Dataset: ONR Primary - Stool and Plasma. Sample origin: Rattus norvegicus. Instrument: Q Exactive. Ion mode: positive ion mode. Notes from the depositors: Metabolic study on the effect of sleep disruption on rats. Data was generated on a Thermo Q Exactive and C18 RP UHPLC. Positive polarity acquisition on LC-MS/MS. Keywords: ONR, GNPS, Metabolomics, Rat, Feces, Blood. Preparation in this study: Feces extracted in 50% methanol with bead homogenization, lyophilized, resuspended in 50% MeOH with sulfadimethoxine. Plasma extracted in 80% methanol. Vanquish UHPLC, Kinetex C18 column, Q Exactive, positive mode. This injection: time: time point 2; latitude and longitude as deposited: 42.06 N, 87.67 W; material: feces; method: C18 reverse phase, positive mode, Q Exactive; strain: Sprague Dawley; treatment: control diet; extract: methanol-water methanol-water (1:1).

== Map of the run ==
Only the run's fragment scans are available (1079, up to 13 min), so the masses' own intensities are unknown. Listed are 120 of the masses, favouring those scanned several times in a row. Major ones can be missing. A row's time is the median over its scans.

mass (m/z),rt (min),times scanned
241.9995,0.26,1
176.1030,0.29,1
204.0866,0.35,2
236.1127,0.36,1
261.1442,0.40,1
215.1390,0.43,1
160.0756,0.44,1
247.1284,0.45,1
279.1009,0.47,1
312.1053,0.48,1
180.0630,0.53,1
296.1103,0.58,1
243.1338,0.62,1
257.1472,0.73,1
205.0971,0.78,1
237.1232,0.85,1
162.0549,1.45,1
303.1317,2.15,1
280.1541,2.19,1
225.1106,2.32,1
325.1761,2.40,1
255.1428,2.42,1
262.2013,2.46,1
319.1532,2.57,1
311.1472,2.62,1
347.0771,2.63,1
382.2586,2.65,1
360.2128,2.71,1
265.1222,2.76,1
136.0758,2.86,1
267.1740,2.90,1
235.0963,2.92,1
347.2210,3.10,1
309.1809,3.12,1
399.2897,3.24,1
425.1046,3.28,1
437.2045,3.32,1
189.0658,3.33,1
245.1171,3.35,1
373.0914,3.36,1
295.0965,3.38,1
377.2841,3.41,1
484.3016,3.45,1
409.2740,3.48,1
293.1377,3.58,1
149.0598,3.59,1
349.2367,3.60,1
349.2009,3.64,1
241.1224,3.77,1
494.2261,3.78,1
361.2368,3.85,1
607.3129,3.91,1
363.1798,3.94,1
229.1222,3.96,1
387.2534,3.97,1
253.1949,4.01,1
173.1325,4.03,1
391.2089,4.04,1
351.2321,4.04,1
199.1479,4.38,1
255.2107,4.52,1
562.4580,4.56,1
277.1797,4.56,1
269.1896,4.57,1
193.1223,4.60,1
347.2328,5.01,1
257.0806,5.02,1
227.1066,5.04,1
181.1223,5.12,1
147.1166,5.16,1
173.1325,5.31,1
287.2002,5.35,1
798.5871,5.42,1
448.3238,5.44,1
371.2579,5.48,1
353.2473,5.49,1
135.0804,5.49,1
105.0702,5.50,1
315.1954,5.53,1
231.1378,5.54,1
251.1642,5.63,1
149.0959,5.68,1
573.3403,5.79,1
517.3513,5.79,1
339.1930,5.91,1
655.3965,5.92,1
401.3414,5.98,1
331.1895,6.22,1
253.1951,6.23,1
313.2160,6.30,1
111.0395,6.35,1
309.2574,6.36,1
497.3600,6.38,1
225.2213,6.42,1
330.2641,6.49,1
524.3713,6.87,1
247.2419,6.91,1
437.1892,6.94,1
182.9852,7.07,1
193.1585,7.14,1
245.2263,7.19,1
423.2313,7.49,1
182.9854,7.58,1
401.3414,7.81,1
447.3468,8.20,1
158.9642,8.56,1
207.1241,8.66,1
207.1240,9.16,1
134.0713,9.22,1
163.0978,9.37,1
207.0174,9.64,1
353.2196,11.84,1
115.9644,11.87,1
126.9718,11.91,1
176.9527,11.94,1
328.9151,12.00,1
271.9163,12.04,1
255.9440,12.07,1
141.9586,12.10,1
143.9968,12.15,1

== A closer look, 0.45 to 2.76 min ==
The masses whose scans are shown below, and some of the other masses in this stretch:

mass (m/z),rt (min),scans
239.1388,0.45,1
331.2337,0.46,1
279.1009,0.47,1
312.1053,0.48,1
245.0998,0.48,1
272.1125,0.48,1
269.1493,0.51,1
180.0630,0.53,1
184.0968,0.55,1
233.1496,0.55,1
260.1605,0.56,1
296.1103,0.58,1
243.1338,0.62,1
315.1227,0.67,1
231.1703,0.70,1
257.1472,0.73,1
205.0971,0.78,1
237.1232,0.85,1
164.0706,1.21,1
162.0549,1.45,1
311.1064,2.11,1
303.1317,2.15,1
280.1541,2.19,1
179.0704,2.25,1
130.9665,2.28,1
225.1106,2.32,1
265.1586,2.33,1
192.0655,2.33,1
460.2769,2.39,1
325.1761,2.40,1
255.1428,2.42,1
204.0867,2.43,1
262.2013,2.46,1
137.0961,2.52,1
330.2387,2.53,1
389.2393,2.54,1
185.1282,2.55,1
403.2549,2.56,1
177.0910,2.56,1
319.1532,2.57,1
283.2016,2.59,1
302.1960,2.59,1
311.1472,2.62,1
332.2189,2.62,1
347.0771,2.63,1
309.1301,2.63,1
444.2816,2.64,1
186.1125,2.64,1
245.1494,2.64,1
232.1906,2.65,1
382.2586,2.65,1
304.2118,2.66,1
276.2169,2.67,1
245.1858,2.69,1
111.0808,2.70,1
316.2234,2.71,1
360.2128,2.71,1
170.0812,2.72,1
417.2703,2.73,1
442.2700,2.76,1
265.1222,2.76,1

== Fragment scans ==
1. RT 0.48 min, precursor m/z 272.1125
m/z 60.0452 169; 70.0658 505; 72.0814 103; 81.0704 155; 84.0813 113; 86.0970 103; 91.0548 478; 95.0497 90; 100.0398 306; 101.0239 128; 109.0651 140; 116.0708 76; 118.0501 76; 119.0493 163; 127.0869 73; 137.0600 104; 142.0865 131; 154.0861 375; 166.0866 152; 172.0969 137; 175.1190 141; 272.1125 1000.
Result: The ion is C12H18NO6+. This ion alone may not settle the call.
Fragment ions:
- 272.1125 = C12H18NO6+ (precursor)
- 172.0969 = C8H14NO3+ (C4H4O3 lost)
- 166.0866 = C9H12NO2+ (C3H6O4 lost)
- 154.0861 = C8H12NO2+ (C4H6O4 lost)
- 142.0865 = C7H12NO2+ (C5H6O4 lost)
- 137.0600 = C8H9O2+ (C4H9NO4 lost)
- 119.0493 = C8H7O+ (C4H11NO5 lost)
- 118.0501 = C4H8NO3+ (C8H10O3 lost)
- 116.0708 = C5H10NO2+ (C7H8O4 lost)
- 109.0651 = C7H9O+ (C5H9NO5 lost)
- 101.0239 = C4H5O3+ (C8H13NO3 lost)
- 100.0398 = C4H6NO2+ (C8H12O4 lost)
- 95.0497 = C6H7O+ (C6H11NO5 lost)
- 91.0548 = C7H7+ (C5H11NO6 lost)
- 86.0970 = C5H12N+ (C7H6O6 lost)
- 84.0813 = C5H10N+ (C7H8O6 lost)
- 81.0704 = C6H9+ (C6H9NO6 lost)
- 72.0814 = C4H10N+
- 70.0658 = C4H8N+
- 60.0452 = C2H6NO+

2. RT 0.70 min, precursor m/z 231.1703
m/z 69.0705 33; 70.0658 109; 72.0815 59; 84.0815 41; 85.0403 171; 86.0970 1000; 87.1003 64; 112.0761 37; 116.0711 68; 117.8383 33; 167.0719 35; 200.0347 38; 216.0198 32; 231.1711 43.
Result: C11H23N2O3+; most likely C11H22N2O3 as [M+H]+. No structure assigned.
Fragment ions:
- 231.1711 = C11H23N2O3+ (precursor)
- 116.0711 = C5H10NO2+ (C6H13NO lost)
- 86.0970 = C5H12N+ (C6H11NO3 lost)
- 85.0403 = C3H5N2O+ (C8H18O2 lost)
- 84.0815 = C5H10N+ (C6H13NO3 lost)
- 72.0815 = C4H10N+ (C7H13NO3 lost)
- 70.0658 = C4H8N+ (C7H15NO3 lost)

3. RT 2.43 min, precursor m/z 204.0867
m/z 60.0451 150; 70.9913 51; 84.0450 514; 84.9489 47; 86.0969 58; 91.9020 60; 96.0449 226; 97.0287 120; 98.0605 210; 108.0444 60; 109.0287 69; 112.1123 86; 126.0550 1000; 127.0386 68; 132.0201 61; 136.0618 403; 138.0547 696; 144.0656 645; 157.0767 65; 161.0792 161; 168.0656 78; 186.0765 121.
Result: Level 2: N-acetylglucosamine | C8H15NO6 | [M+H-H2O]+ | OC1C(O)C(CO)OC(O)C1NC(C)=O The spectrum does not separate it from N-Acetyl-D-Mannosamine (CC(=O)NC(C=O)C(O)C(O)C(O)CO).
Fragment ions:
- 186.0765 = C8H12NO4+ (H2O lost)
- 168.0656 = C8H10NO3+ (2 H2O lost)
- 144.0656 = C6H10NO3+ (C2H4O2 lost)
- 138.0547 = C7H8NO2+
- 127.0386 = C6H7O3+ (C2H7NO2 lost)
- 126.0550 = C6H8NO2+ (C2H6O3 lost)
- 109.0287 = C6H5O2+
- 108.0444 = C6H6NO+
- 98.0605 = C5H8NO+ (C3H6O4 lost)
- 97.0287 = C5H5O2+ (C3H9NO3 lost)
- 96.0449 = C5H6NO+ (C3H8O4 lost)
- 84.0450 = C4H6NO+ (C4H8O4 lost)
- 60.0451 = C2H6NO+ (C6H8O4 lost)

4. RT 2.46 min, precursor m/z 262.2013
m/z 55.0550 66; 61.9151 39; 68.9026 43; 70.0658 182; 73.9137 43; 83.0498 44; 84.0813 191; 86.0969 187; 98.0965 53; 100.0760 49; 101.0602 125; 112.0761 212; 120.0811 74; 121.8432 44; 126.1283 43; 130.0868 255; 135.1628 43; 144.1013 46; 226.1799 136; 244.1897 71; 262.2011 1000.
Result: Tentative composition C13H28NO4+.
Fragment ions:
- 262.2011 = C13H28NO4+ (precursor)
- 226.1799 = C13H24NO2+ (2 H2O lost)
- 144.1013 = C7H14NO2+ (C6H14O2 lost)
- 130.0868 = C6H12NO2+ (C7H16O2 lost)
- 126.1283 = C8H16N+ (C5H12O4 lost)
- 120.0811 = C8H10N+
- 112.0761 = C6H10NO+
- 101.0602 = C5H9O2+ (C8H19NO2 lost)
- 100.0760 = C5H10NO+ (C8H18O3 lost)
- 98.0965 = C6H12N+ (C7H16O4 lost)
- 86.0969 = C5H12N+ (C8H16O4 lost)
- 84.0813 = C5H10N+ (C8H18O4 lost)
- 83.0498 = C5H7O+
- 70.0658 = C4H8N+ (C9H20O4 lost)
- 55.0550 = C4H7+

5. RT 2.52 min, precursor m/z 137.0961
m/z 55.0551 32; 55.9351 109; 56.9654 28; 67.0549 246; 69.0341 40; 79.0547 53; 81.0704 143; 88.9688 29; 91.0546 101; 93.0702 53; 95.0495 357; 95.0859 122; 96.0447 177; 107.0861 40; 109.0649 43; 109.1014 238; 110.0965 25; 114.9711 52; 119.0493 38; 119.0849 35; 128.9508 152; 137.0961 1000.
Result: The ion is C9H13O+.
Fragment ions:
- 137.0961 = C9H13O+ (precursor)
- 119.0849 = C9H11+ (H2O lost)
- 109.1014 = C8H13+ (CO lost)
- 109.0649 = C7H9O+ (C2H4 lost)
- 107.0861 = C8H11+ (CH2O lost)
- 95.0859 = C7H11+ (C2H2O lost)
- 95.0495 = C6H7O+ (C3H6 lost)
- 93.0702 = C7H9+ (C2H4O lost)
- 91.0546 = C7H7+ (C2H6O lost)
- 81.0704 = C6H9+ (C3H4O lost)
- 79.0547 = C6H7+ (C3H6O lost)
- 69.0341 = C4H5O+ (C5H8 lost)
- 67.0549 = C5H7+ (C4H6O lost)
- 55.0551 = C4H7+ (C5H6O lost)

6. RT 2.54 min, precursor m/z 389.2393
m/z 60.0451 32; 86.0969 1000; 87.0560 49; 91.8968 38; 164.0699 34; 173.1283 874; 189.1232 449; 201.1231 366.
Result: C17H33N4O6+; most likely C17H32N4O6 as [M+H]+. No structure assigned.
Fragment ions:
- 201.1231 = C9H17N2O3+ (C8H16N2O3 lost)
- 189.1232 = C8H17N2O3+
- 173.1283 = C8H17N2O2+
- 87.0560 = C3H7N2O+
- 86.0969 = C5H12N+
Chance of each structure for C17H32N4O6 [M+H]+:
- CC(C)CC(NC(=O)C(N)CO)C(=O)NC(CC(C)C)C(=O)NCC(=O)O (in silico): 12%
- CCC(C)C(NC(=O)C(N)CO)C(=O)NC(CC(C)C)C(=O)NCC(=O)O (in silico): 3%
- none of these: 85%

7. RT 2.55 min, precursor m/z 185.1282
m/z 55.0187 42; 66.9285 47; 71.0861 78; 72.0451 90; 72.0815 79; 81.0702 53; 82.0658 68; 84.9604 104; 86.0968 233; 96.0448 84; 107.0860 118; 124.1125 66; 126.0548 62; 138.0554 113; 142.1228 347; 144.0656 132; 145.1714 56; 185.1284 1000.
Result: The ion is C9H17N2O2+.
Fragment ions:
- 185.1284 = C9H17N2O2+ (precursor)
- 142.1228 = C8H16NO+ (HNCO lost)
- 126.0548 = C6H8NO2+ (C3H9N lost)
- 124.1125 = C8H14N+ (CH3NO2 lost)
- 107.0860 = C8H11+ (CH6N2O2 lost)
- 96.0448 = C5H6NO+ (C4H11NO lost)
- 86.0968 = C5H12N+ (C4H5NO2 lost)
- 82.0658 = C5H8N+ (C4H9NO2 lost)
- 81.0702 = C6H9+ (C3H8N2O2 lost)
- 72.0815 = C4H10N+ (C5H7NO2 lost)
- 72.0451 = C3H6NO+ (C6H11NO lost)
- 71.0861 = C5H11+ (C4H6N2O2 lost)
- 55.0187 = C3H3O+ (C6H14N2O lost)

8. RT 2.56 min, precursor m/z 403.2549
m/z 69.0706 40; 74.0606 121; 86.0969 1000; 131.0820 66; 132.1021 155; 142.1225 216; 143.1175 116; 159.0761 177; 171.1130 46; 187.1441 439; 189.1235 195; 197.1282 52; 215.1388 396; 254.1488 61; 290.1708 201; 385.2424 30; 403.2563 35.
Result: C18H35N4O6+; most likely C18H34N4O6 as [M+H]+. No structure assigned.
Fragment ions:
- 403.2563 = C18H35N4O6+ (precursor)
- 290.1708 = C12H24N3O5+ (C6H11NO lost)
- 215.1388 = C10H19N2O3+ (C8H16N2O3 lost)
- 197.1282 = C10H17N2O2+
- 189.1235 = C8H17N2O3+
- 187.1441 = C9H19N2O2+
- 171.1130 = C8H15N2O2+
- 159.0761 = C6H11N2O3+
- 143.1175 = C7H15N2O+
- 142.1225 = C8H16NO+
- 132.1021 = C6H14NO2+
- 131.0820 = C5H11N2O2+
- 86.0969 = C5H12N+
- 74.0606 = C3H8NO+
- 69.0706 = C5H9+

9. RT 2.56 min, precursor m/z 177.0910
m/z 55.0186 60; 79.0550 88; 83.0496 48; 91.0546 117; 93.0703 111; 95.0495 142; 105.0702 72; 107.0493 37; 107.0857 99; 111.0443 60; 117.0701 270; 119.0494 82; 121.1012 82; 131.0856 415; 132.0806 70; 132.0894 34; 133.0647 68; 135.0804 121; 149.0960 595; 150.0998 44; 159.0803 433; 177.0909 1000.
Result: The ion is C11H13O2+.
Fragment ions:
- 177.0909 = C11H13O2+ (precursor)
- 159.0803 = C11H11O+ (H2O lost)
- 149.0960 = C10H13O+ (CO lost)
- 135.0804 = C9H11O+ (C2H2O lost)
- 133.0647 = C9H9O+ (C2H4O lost)
- 131.0856 = C10H11+ (CH2O2 lost)
- 121.1012 = C9H13+ (C2O2 lost)
- 119.0494 = C8H7O+ (C3H6O lost)
- 117.0701 = C9H9+ (C2H4O2 lost)
- 111.0443 = C6H7O2+ (C5H6 lost)
- 107.0857 = C8H11+ (C3H2O2 lost)
- 107.0493 = C7H7O+ (C4H6O lost)
- 105.0702 = C8H9+ (C3H4O2 lost)
- 95.0495 = C6H7O+ (C5H6O lost)
- 93.0703 = C7H9+ (C4H4O2 lost)
- 91.0546 = C7H7+ (C4H6O2 lost)
- 83.0496 = C5H7O+ (C6H6O lost)
- 79.0550 = C6H7+ (C5H6O2 lost)
- 55.0186 = C3H3O+ (C8H10O lost)

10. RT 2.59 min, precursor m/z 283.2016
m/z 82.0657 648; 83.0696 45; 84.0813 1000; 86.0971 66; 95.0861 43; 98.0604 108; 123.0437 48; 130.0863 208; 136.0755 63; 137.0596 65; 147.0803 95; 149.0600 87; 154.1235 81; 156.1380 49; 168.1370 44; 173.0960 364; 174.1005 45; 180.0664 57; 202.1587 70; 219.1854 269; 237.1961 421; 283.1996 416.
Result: The ion is C15H27N2O3+.
Fragment ions:
- 283.1996 = C15H27N2O3+ (precursor)
- 237.1961 = C14H25N2O+ (CH2O2 lost)
- 219.1854 = C14H23N2+ (CH2O2 + H2O lost)
- 202.1587 = C14H20N+
- 173.0960 = C12H13O+
- 156.1380 = C9H18NO+ (C6H9NO2 lost)
- 154.1235 = C9H16NO+ (C6H11NO2 lost)
- 149.0600 = C9H9O2+
- 147.0803 = C10H11O+
- 137.0596 = C8H9O2+ (C7H18N2O lost)
- 136.0755 = C8H10NO+ (C7H17NO2 lost)
- 130.0863 = C6H12NO2+ (C9H15NO lost)
- 123.0437 = C7H7O2+ (C8H20N2O lost)
- 98.0604 = C5H8NO+ (C10H19NO2 lost)
- 95.0861 = C7H11+ (C8H16N2O3 lost)
- 86.0971 = C5H12N+ (C10H15NO3 lost)
- 84.0813 = C5H10N+ (C10H17NO3 lost)
- 82.0657 = C5H8N+

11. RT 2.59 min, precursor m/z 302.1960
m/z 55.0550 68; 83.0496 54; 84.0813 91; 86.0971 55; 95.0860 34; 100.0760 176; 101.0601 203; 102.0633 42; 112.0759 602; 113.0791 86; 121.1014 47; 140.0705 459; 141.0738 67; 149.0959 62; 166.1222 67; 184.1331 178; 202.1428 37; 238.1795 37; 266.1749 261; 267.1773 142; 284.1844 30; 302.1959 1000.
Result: C15H28NO5+; most likely C15H27NO5 as [M+H]+. No structure assigned.
Fragment ions:
- 302.1959 = C15H28NO5+ (precursor)
- 266.1749 = C15H24NO3+ (2 H2O lost)
- 184.1331 = C10H18NO2+ (C5H10O3 lost)
- 166.1222 = C10H16NO+ (C5H12O4 lost)
- 149.0959 = C10H13O+
- 140.0705 = C7H10NO2+ (C8H18O3 lost)
- 121.1014 = C9H13+ (C6H15NO5 lost)
- 112.0759 = C6H10NO+ (C9H18O4 lost)
- 101.0601 = C5H9O2+
- 100.0760 = C5H10NO+
- 95.0860 = C7H11+
- 86.0971 = C5H12N+
- 84.0813 = C5H10N+
- 83.0496 = C5H7O+
- 55.0550 = C4H7+

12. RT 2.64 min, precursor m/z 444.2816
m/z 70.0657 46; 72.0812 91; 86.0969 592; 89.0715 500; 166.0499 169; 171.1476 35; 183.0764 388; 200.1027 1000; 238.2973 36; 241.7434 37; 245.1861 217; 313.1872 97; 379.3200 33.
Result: C20H38N5O6+; most likely C20H37N5O6 as [M+H]+. No structure assigned.
Fragment ions:
- 313.1872 = C14H25N4O4+ (C6H13NO2 lost)
- 245.1861 = C12H25N2O3+ (C8H13N3O3 lost)
- 200.1027 = C8H14N3O3+
- 183.0764 = C8H11N2O3+
- 166.0499 = C8H8NO3+
- 89.0715 = C3H9N2O+
- 86.0969 = C5H12N+
- 72.0812 = C4H10N+
- 70.0657 = C4H8N+
Chance of each structure for C20H37N5O6 [M+H]+:
- CC(C)CC(NC(=O)C(CC(C)C)NC(=O)C(CCC(N)=O)NC(=O)C(C)N)C(=O)O (in silico): 7%
- CCC(C)C(NC(=O)C(CC(C)C)NC(=O)C(CCC(N)=O)NC(=O)C(C)N)C(=O)O (in silico): 3%
- none of these: 90%

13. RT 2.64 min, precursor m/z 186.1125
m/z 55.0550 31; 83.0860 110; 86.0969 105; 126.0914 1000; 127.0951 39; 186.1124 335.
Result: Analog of Levetiracetam acid (CCC(C(=O)O)N1CCCC1=O); mass difference +14.0157, +CH2. Ion C9H16NO3+, neutral C9H15NO3. Most simply one more CH2 (methylated form or homolog), position undetermined. The formula is firmer than the structure.
Fragment ions:
- 186.1124 = C9H16NO3+ (precursor)
- 126.0914 = C7H12NO+ (C2H4O2 lost)
- 55.0550 = C4H7+ (C5H9NO3 lost)

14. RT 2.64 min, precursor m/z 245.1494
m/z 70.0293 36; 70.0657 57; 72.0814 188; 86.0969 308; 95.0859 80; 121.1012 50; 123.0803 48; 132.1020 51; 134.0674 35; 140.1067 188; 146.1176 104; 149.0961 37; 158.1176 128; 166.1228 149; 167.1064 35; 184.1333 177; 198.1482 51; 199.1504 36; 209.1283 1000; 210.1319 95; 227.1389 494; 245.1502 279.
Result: C11H21N2O4+; most likely C11H20N2O4 as [M+H]+. No structure assigned.
Fragment ions:
- 245.1502 = C11H21N2O4+ (precursor)
- 227.1389 = C11H19N2O3+ (H2O lost)
- 209.1283 = C11H17N2O2+ (2 H2O lost)
- 184.1333 = C10H18NO2+ (CH3NO2 lost)
- 166.1228 = C10H16NO+ (CH5NO3 lost)
- 158.1176 = C8H16NO2+ (C3H5NO2 lost)
- 146.1176 = C7H16NO2+ (C4H5NO2 lost)
- 140.1067 = C8H14NO+ (C3H7NO3 lost)
- 132.1020 = C6H14NO2+ (C5H7NO2 lost)
- 123.0803 = C8H11O+ (C3H10N2O3 lost)
- 121.1012 = C9H13+ (C2H8N2O4 lost)
- 95.0859 = C7H11+ (C4H10N2O4 lost)
- 86.0969 = C5H12N+ (C6H9NO4 lost)
- 72.0814 = C4H10N+ (C7H11NO4 lost)
- 70.0657 = C4H8N+ (C7H13NO4 lost)

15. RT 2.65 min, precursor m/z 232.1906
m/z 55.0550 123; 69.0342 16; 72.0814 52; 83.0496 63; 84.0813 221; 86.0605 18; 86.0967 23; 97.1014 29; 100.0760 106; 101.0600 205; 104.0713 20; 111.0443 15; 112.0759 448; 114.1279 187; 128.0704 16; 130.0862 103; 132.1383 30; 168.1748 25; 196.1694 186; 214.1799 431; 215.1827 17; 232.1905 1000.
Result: C12H26NO3+; most likely C12H25NO3 as [M+H]+. No structure assigned.
Fragment ions:
- 232.1905 = C12H26NO3+ (precursor)
- 214.1799 = C12H24NO2+ (H2O lost)
- 196.1694 = C12H22NO+ (2 H2O lost)
- 168.1748 = C11H22N+ (CH2O2 + H2O lost)
- 132.1383 = C7H18NO+ (C5H8O2 lost)
- 130.0862 = C6H12NO2+ (C6H14O lost)
- 114.1279 = C7H16N+ (C5H10O3 lost)
- 112.0759 = C6H10NO+
- 104.0713 = C4H10NO2+ (C8H16O lost)
- 101.0600 = C5H9O2+ (C7H17NO lost)
- 100.0760 = C5H10NO+ (C7H16O2 lost)
- 97.1014 = C7H13+ (C5H13NO3 lost)
- 86.0967 = C5H12N+ (C7H14O3 lost)
- 84.0813 = C5H10N+ (C7H16O3 lost)
- 83.0496 = C5H7O+
- 72.0814 = C4H10N+ (C8H16O3 lost)
- 55.0550 = C4H7+ (C8H19NO3 lost)

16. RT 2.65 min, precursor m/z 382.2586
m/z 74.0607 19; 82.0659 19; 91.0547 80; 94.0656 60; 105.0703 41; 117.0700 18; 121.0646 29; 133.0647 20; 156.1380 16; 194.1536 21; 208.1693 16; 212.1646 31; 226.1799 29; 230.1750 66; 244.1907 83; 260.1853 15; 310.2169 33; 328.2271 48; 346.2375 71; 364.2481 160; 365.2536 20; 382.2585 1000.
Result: C21H36NO5+; most likely C21H35NO5 as [M+H]+. No structure assigned.
Fragment ions:
- 382.2585 = C21H36NO5+ (precursor)
- 364.2481 = C21H34NO4+ (H2O lost)
- 346.2375 = C21H32NO3+ (2 H2O lost)
- 328.2271 = C21H30NO2+ (3 H2O lost)
- 310.2169 = C21H28NO+
- 260.1853 = C13H26NO4+ (C8H10O lost)
- 244.1907 = C13H26NO3+ (C8H10O2 lost)
- 230.1750 = C12H24NO3+ (C9H12O2 lost)
- 226.1799 = C13H24NO2+ (C8H12O3 lost)
- 212.1646 = C12H22NO2+ (C9H14O3 lost)
- 208.1693 = C13H22NO+ (C8H14O4 lost)
- 194.1536 = C12H20NO+ (C9H16O4 lost)
- 156.1380 = C9H18NO+
- 133.0647 = C9H9O+
- 121.0646 = C8H9O+
- 117.0700 = C9H9+
- 105.0703 = C8H9+
- 94.0656 = C6H8N+
- 91.0547 = C7H7+
- 82.0659 = C5H8N+
- 74.0607 = C3H8NO+

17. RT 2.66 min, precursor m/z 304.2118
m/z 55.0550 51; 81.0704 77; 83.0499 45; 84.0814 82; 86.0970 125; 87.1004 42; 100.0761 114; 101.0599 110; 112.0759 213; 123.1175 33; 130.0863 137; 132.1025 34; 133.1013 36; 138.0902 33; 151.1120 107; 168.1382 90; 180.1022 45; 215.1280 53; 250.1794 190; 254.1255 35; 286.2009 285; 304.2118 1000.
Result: C15H30NO5+; most likely C15H29NO5 as [M+H]+. No structure assigned.
Fragment ions:
- 304.2118 = C15H30NO5+ (precursor)
- 286.2009 = C15H28NO4+ (H2O lost)
- 215.1280 = C11H19O4+ (C4H11NO lost)
- 168.1382 = C10H18NO+ (C5H12O4 lost)
- 151.1120 = C10H15O+
- 133.1013 = C10H13+
- 132.1025 = C6H14NO2+ (C9H16O3 lost)
- 130.0863 = C6H12NO2+ (C9H18O3 lost)
- 123.1175 = C9H15+ (C6H15NO5 lost)
- 112.0759 = C6H10NO+ (C9H20O4 lost)
- 101.0599 = C5H9O2+
- 100.0761 = C5H10NO+
- 86.0970 = C5H12N+
- 84.0814 = C5H10N+
- 83.0499 = C5H7O+
- 81.0704 = C6H9+
- 55.0550 = C4H7+

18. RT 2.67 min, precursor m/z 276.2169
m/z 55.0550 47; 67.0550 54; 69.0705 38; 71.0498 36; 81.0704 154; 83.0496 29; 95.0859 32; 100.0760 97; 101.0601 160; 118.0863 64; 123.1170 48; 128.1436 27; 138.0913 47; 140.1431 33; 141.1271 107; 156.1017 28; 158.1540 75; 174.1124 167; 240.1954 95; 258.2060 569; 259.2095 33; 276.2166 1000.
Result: C14H30NO4+; most likely C14H29NO4 as [M+H]+. No structure assigned.
Fragment ions:
- 276.2166 = C14H30NO4+ (precursor)
- 258.2060 = C14H28NO3+ (H2O lost)
- 240.1954 = C14H26NO2+ (2 H2O lost)
- 174.1124 = C8H16NO3+ (C6H14O lost)
- 158.1540 = C9H20NO+ (C5H10O3 lost)
- 141.1271 = C9H17O+ (C5H13NO3 lost)
- 140.1431 = C9H18N+ (C5H12O4 lost)
- 138.0913 = C8H12NO+
- 128.1436 = C8H18N+ (C6H12O4 lost)
- 123.1170 = C9H15+
- 118.0863 = C5H12NO2+ (C9H18O2 lost)
- 101.0601 = C5H9O2+ (C9H21NO2 lost)
- 100.0760 = C5H10NO+ (C9H20O3 lost)
- 95.0859 = C7H11+
- 83.0496 = C5H7O+
- 81.0704 = C6H9+
- 71.0498 = C4H7O+
- 69.0705 = C5H9+
- 67.0550 = C5H7+
- 55.0550 = C4H7+

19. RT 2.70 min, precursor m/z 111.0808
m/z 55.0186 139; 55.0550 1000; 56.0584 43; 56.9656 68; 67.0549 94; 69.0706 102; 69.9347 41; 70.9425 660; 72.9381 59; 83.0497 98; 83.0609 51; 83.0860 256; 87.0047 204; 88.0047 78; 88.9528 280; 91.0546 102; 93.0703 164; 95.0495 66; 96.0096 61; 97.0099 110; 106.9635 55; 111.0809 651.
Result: The ion is C7H11O+.
Fragment ions:
- 111.0809 = C7H11O+ (precursor)
- 95.0495 = C6H7O+ (CH4 lost)
- 93.0703 = C7H9+ (H2O lost)
- 83.0860 = C6H11+ (CO lost)
- 83.0497 = C5H7O+ (C2H4 lost)
- 69.0706 = C5H9+ (C2H2O lost)
- 67.0549 = C5H7+ (C2H4O lost)
- 55.0550 = C4H7+ (C3H4O lost)
- 55.0186 = C3H3O+ (C4H8 lost)

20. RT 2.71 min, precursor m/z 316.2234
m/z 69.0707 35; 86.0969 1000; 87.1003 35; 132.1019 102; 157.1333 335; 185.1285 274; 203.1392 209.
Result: C15H30N3O4+; most likely C15H29N3O4 as [M+H]+. No structure assigned.
Fragment ions:
- 203.1392 = C9H19N2O3+ (C6H11NO lost)
- 185.1285 = C9H17N2O2+ (C6H13NO2 lost)
- 157.1333 = C8H17N2O+ (C7H13NO3 lost)
- 132.1019 = C6H14NO2+ (C9H16N2O2 lost)
- 86.0969 = C5H12N+
Chance of each structure for C15H29N3O4 [M+H]+:
- Leu-Ala-Leu, CC(C)CC(N)C(=O)NC(C)C(=O)NC(CC(C)C)C(=O)O: 13%
- none of these: 87%

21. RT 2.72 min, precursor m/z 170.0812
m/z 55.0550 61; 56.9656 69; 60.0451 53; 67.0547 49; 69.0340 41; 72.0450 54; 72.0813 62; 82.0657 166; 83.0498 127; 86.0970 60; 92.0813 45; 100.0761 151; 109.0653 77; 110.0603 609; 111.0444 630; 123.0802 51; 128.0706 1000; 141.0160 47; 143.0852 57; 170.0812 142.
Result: The ion is C8H12NO3+.
Fragment ions:
- 170.0812 = C8H12NO3+ (precursor)
- 128.0706 = C6H10NO2+ (C2H2O lost)
- 111.0444 = C6H7O2+ (C2H5NO lost)
- 110.0603 = C6H8NO+ (C2H4O2 lost)
- 109.0653 = C7H9O+ (CH3NO2 lost)
- 100.0761 = C5H10NO+ (C3H2O2 lost)
- 86.0970 = C5H12N+ (C3O3 lost)
- 83.0498 = C5H7O+ (C3H5NO2 lost)
- 82.0657 = C5H8N+ (C3H4O3 lost)
- 72.0813 = C4H10N+ (C4H2O3 lost)
- 72.0450 = C3H6NO+ (C5H6O2 lost)
- 69.0340 = C4H5O+ (C4H7NO2 lost)
- 67.0547 = C5H7+ (C3H5NO3 lost)
- 60.0451 = C2H6NO+ (C6H6O2 lost)
- 55.0550 = C4H7+ (C4H5NO3 lost)

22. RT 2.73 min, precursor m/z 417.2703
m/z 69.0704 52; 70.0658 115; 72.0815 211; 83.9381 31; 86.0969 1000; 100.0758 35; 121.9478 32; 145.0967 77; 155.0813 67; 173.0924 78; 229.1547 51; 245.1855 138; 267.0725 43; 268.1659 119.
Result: C19H37N4O6+; most likely C19H36N4O6 as [M+H]+. No structure assigned.
Fragment ions:
- 268.1659 = C13H22N3O3+ (C6H15NO3 lost)
- 245.1855 = C12H25N2O3+ (C7H12N2O3 lost)
- 229.1547 = C11H21N2O3+ (C8H16N2O3 lost)
- 173.0924 = C7H13N2O3+
- 155.0813 = C7H11N2O2+
- 145.0967 = C6H13N2O2+
- 86.0969 = C5H12N+
- 72.0815 = C4H10N+
- 70.0658 = C4H8N+
- 69.0704 = C5H9+
Chance of each structure for C19H36N4O6 [M+H]+:
- CCC(C)C(NC(=O)C(CC(C)C)NC(=O)C(NC(=O)C(C)N)C(C)O)C(=O)O (in silico): 7%
- CCC(C)C(NC(=O)C(NC(=O)C(C)N)C(C)O)C(=O)NC(CC(C)C)C(=O)O (in silico): 4%
- CCC(C)C(NC(=O)C(NC(=O)C(NC(=O)C(C)N)C(C)O)C(C)CC)C(=O)O (in silico): 3%
- none of these: 86%

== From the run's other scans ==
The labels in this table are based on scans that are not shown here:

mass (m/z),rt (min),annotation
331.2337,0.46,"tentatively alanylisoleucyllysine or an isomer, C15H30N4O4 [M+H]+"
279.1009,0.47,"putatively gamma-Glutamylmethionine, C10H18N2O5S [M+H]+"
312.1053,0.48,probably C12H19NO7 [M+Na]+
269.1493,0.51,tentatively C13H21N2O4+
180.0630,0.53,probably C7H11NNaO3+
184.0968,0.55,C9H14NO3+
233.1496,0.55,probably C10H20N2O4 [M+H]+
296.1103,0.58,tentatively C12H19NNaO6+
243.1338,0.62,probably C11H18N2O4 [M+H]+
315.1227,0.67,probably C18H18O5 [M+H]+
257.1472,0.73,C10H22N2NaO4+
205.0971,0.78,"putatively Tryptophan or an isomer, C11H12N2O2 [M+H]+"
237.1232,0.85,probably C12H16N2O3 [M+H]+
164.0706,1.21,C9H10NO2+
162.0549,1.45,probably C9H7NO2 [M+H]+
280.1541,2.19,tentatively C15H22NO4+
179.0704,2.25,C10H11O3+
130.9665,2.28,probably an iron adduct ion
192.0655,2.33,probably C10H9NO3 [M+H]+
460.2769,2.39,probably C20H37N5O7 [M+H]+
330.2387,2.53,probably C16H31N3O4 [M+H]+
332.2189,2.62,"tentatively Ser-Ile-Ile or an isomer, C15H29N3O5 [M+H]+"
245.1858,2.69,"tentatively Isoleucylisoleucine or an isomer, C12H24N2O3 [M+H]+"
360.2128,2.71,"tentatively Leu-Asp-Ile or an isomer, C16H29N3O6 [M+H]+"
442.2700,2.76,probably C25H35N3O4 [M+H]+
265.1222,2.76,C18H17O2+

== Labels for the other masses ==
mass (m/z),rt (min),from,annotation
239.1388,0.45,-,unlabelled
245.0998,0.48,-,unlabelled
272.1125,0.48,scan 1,probably C12H18NO6+
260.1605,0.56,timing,probably [M+NH4]+ of the molecule that gives 243.1338 (C11H18N2O4)
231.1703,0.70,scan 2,probably C11H22N2O3 [M+H]+
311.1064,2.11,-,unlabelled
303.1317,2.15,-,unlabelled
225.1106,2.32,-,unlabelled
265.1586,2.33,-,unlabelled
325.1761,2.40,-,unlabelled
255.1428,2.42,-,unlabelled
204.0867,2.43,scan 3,"putatively N-acetylglucosamine or an isomer, C8H15NO6 [M+H-H2O]+"
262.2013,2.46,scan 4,tentatively C13H28NO4+
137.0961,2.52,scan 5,C9H13O+
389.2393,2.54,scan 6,probably C17H32N4O6 [M+H]+
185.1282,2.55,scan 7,C9H17N2O2+
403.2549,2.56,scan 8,probably C18H34N4O6 [M+H]+
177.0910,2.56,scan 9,C11H13O2+
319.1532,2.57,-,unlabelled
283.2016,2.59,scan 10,C15H27N2O3+
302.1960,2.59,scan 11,probably C15H27NO5 [M+H]+
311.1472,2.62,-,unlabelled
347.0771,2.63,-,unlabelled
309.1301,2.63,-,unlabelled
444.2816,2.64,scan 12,probably C20H37N5O6 [M+H]+
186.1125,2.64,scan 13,C9H16NO3+
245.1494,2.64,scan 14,probably C11H20N2O4 [M+H]+
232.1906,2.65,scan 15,probably C12H25NO3 [M+H]+
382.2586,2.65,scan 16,probably C21H35NO5 [M+H]+
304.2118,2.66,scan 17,probably C15H29NO5 [M+H]+
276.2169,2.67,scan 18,probably C14H29NO4 [M+H]+
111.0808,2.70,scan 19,C7H11O+
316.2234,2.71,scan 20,probably C15H29N3O4 [M+H]+
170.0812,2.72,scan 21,C8H12NO3+
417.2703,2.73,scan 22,probably C19H36N4O6 [M+H]+

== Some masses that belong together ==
- At 0.62 min, 2 masses probably come from one molecule, C11H18N2O4: 243.1338 [M+H]+ and 260.1605 [M+NH4]+.